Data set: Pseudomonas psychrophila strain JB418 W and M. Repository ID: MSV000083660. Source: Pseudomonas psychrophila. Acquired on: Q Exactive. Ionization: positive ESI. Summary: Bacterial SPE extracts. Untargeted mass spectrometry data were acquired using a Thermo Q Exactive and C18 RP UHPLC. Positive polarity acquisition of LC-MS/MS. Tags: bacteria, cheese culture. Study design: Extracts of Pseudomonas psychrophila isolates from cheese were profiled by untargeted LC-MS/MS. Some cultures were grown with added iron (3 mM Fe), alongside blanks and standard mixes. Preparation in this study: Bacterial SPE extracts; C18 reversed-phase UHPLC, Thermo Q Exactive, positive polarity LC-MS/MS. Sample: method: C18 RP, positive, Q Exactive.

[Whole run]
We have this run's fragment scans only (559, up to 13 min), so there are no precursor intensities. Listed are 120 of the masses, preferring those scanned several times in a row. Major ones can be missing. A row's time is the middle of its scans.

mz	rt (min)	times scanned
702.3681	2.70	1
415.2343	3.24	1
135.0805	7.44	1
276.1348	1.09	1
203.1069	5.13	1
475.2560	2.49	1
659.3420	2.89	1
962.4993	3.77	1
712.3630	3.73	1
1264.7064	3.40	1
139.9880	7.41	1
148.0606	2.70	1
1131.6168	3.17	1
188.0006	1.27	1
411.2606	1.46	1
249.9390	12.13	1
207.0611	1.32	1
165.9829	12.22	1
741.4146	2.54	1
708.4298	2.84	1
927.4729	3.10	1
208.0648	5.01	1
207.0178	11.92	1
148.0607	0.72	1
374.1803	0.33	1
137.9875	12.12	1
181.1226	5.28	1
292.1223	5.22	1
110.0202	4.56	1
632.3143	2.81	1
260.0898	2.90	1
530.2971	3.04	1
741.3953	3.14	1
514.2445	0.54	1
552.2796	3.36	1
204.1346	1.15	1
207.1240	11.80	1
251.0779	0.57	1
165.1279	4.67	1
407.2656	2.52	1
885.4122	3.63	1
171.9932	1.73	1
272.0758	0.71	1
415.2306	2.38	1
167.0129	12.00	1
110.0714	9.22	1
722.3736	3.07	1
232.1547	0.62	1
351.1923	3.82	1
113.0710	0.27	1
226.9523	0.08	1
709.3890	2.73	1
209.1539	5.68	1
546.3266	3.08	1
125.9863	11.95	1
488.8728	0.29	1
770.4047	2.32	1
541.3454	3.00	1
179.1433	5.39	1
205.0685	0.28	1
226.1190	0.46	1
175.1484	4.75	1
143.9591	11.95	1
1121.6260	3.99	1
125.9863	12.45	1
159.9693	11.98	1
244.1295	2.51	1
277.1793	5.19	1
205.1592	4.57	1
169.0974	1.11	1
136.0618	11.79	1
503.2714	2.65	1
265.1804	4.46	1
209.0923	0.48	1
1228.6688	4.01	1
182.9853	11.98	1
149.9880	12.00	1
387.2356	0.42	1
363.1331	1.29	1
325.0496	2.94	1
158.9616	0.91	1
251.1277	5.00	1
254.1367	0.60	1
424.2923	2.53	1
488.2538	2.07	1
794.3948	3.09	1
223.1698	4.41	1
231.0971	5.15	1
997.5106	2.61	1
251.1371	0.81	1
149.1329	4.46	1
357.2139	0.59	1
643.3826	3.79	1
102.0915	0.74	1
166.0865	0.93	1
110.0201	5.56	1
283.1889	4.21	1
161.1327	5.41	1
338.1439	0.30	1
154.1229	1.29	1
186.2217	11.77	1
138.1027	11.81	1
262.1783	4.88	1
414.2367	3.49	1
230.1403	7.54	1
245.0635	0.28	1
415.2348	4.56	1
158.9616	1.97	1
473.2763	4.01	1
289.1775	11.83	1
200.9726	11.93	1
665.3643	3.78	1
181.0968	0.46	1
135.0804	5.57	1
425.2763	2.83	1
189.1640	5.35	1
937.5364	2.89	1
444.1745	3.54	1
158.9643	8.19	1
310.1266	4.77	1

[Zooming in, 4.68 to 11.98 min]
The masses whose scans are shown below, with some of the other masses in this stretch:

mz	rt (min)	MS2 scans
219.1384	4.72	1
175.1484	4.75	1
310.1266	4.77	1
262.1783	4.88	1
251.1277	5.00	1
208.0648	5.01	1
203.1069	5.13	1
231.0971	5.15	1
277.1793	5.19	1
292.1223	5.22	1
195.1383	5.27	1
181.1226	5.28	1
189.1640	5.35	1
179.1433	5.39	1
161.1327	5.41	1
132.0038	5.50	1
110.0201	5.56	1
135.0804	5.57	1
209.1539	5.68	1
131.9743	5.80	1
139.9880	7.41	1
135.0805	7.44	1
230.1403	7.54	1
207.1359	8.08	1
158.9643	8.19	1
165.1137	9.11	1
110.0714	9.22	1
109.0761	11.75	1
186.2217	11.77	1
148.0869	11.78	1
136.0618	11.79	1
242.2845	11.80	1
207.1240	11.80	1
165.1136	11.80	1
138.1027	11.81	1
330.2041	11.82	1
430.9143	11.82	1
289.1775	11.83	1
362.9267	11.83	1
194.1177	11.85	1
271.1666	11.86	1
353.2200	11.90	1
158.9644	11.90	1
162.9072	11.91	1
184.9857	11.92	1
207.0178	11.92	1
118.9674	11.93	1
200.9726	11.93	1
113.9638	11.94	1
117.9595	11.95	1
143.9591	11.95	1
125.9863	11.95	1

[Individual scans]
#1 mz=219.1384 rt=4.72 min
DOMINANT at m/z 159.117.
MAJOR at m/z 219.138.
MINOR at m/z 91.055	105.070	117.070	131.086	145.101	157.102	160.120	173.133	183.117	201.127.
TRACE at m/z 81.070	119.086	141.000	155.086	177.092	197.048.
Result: Composition C14H19O2+; not identified further.
Peak assignments:
  91.055 C7H7+ (loss of C7H12O2)
  105.070 C8H9+ (loss of C6H10O2)
  117.070 C9H9+ (loss of C5H10O2)
  119.086 C9H11+ (loss of C5H8O2)
  131.086 C10H11+ (loss of C4H8O2)
  145.101 C11H13+ (loss of C3H6O2)
  157.102 C12H13+ (loss of C2H6O2)
  159.117 C12H15+ (loss of C2H4O2)
  173.133 C13H17+ (loss of CH2O2)
  183.117 C14H15+ (loss of 2 H2O)
  201.127 C14H17O+ (loss of H2O)
  219.138 precursor

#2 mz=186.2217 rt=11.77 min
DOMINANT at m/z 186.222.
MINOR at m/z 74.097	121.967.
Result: Ion formula probably C12H28N+.

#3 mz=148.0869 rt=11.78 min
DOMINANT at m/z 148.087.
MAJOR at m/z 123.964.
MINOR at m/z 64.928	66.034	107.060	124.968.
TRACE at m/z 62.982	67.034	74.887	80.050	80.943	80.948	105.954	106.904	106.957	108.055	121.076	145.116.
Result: Ion formula probably C8H10N3+.

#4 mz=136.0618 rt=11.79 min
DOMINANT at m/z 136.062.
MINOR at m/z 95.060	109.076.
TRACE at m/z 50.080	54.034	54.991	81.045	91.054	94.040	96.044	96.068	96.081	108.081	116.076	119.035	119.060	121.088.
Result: Composition C5H6N5+; not identified further.

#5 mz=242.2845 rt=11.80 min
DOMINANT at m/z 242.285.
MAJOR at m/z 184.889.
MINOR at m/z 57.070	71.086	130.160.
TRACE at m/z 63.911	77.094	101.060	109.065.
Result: Composition C16H36N+; not identified further.

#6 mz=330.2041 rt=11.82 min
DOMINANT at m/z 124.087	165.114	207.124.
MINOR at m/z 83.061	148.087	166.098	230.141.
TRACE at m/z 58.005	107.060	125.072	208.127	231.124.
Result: Ion formula probably C16H24N7O+. This ion alone may not settle the call.
Peak assignments:
  83.061 C4H7N2+
  124.087 C6H10N3+
  148.087 C8H10N3+ (loss of C8H14N4O)
  165.114 C8H13N4+ (loss of C8H11N3O)
  166.098 C8H12N3O+ (loss of C8H12N4)
  207.124 C10H15N4O+ (loss of C6H9N3)
  230.141 C12H16N5+ (loss of C4H8N2O)

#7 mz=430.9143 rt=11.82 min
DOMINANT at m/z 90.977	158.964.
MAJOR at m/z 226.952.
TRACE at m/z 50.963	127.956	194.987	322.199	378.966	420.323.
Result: Reads as salt cluster ion.

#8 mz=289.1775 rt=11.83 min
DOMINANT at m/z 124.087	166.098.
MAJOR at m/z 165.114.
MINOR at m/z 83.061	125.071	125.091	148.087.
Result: Likely formula C14H20N6O ([M+H]+, ion C14H21N6O+). This scan alone may not settle the call.
Peak assignments:
  83.061 C4H7N2+
  124.087 C6H10N3+ (loss of C8H11N3O)
  125.071 C6H9N2O+ (loss of C8H12N4)
  148.087 C8H10N3+ (loss of C6H11N3O)
  165.114 C8H13N4+ (loss of C6H8N2O)
  166.098 C8H12N3O+ (loss of C6H9N3)

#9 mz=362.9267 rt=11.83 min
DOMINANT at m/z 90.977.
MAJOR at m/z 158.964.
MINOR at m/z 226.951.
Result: Reads as salt cluster ion.

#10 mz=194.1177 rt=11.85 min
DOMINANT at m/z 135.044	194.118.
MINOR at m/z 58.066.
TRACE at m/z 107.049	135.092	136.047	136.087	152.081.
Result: [M]+ of C11H16NO2; best candidate, uncertain: (4-carboxyphenyl)methyl-trimethylazanium, C[N+](C)(C)Cc1ccc(C(=O)O)cc1.
Peak assignments:
  58.066 C3H8N+ (loss of C8H8O2)
  107.049 C7H7O+ (loss of C4H9NO)
  135.044 C8H7O2+ (loss of C3H9N)
  194.118 precursor
Chance of each structure for C11H16NO2 [M]+:
  0.58 (4-carboxyphenyl)methyl-trimethylazanium, C[N+](C)(C)Cc1ccc(C(=O)O)cc1
  0.06 (3-carboxyphenyl)methyl-trimethylazanium, C[N+](C)(C)Cc1cccc(C(=O)O)c1
  0.36 other

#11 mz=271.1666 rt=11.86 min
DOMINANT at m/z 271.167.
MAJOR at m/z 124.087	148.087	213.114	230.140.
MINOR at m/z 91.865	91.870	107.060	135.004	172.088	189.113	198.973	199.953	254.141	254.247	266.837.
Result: Ion formula probably C14H19N6+.
Peak assignments:
  107.060 C6H7N2+ (loss of C8H12N4)
  124.087 C6H10N3+ (loss of C8H9N3)
  148.087 C8H10N3+ (loss of C6H9N3)
  172.088 C10H10N3+ (loss of C4H9N3)
  189.113 C10H13N4+ (loss of C4H6N2)
  213.114 C12H13N4+ (loss of C2H6N2)
  230.140 C12H16N5+ (loss of C2H3N)
  254.141 C14H16N5+ (loss of NH3)
  271.167 precursor

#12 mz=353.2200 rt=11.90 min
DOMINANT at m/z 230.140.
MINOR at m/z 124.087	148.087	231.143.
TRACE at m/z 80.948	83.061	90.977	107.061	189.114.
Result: Reads as magnesium adduct ion (MgC13H35N3O4S+). This scan alone may not settle the call.

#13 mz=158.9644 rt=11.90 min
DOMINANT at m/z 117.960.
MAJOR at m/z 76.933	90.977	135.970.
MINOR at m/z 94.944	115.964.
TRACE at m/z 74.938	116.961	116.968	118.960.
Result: Reads as salt cluster ion.

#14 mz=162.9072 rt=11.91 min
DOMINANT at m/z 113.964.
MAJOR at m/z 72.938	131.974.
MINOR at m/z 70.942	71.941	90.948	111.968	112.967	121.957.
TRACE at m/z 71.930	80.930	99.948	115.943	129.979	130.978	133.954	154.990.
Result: Reads as inorganic or metal-containing ion.

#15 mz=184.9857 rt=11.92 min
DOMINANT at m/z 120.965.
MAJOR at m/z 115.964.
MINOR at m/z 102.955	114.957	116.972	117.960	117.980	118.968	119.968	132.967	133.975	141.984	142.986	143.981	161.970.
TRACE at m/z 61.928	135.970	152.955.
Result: Reads as inorganic or metal-containing ion.

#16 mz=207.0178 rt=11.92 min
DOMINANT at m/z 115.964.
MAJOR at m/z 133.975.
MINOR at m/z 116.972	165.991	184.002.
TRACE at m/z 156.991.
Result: Reads as inorganic or metal-containing ion. This scan alone may not settle the call.

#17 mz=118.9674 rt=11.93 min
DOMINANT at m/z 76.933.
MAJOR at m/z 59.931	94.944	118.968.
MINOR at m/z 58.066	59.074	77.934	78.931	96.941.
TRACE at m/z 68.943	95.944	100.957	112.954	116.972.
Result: Reads as inorganic or metal-containing ion.

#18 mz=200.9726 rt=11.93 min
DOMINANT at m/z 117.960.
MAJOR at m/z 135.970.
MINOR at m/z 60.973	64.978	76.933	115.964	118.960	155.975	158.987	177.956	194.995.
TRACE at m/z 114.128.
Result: Reads as inorganic or metal-containing ion.

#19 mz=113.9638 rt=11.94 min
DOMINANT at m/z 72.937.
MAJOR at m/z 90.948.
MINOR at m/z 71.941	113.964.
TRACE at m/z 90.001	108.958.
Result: Reads as inorganic or metal-containing ion.

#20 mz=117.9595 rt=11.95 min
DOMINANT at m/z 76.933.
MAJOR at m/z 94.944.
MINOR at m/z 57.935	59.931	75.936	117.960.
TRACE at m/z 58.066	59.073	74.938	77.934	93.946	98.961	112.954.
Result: Reads as inorganic or metal-containing ion.

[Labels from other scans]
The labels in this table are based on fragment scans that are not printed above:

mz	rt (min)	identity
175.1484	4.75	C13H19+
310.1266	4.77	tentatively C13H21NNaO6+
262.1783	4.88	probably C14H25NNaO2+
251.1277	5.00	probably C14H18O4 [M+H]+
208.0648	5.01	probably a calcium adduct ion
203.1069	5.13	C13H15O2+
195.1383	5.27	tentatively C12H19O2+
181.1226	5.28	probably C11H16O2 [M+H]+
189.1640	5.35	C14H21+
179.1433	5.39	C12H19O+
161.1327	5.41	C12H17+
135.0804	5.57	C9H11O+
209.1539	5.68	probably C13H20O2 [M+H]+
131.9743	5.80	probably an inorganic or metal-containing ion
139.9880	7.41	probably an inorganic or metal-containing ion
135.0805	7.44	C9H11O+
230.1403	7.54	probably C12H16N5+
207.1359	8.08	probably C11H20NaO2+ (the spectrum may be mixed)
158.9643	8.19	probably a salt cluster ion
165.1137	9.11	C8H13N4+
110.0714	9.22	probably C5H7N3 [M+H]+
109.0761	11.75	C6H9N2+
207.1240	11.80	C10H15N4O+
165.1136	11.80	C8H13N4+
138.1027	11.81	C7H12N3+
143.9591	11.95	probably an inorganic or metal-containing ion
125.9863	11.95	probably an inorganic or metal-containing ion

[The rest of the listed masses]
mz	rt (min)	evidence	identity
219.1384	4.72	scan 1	C14H19O2+
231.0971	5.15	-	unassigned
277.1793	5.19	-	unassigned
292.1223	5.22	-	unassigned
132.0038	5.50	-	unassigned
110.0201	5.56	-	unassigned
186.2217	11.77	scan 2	tentatively C12H28N+
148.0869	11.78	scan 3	tentatively C8H10N3+
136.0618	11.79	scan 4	probably C5H6N5+
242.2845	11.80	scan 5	probably C16H36N+
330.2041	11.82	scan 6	tentatively C16H24N7O+
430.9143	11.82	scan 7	probably a salt cluster ion
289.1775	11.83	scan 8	probably C14H20N6O [M+H]+
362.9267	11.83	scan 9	probably a salt cluster ion
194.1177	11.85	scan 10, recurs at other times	tentatively (4-carboxyphenyl)methyl-trimethylazanium, C11H16NO2 [M]+, usually a lab contaminant (perhaps background, or a peak's tail)
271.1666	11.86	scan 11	tentatively C14H19N6+
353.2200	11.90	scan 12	probably a magnesium adduct ion
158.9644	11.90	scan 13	probably a salt cluster ion
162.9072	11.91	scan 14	probably an inorganic or metal-containing ion
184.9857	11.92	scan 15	probably an inorganic or metal-containing ion
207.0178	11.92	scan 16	probably an inorganic or metal-containing ion
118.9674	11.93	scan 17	probably an inorganic or metal-containing ion
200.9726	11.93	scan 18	probably an inorganic or metal-containing ion
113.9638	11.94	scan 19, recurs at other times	probably an inorganic or metal-containing ion (perhaps background, or a peak's tail)
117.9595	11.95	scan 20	probably an inorganic or metal-containing ion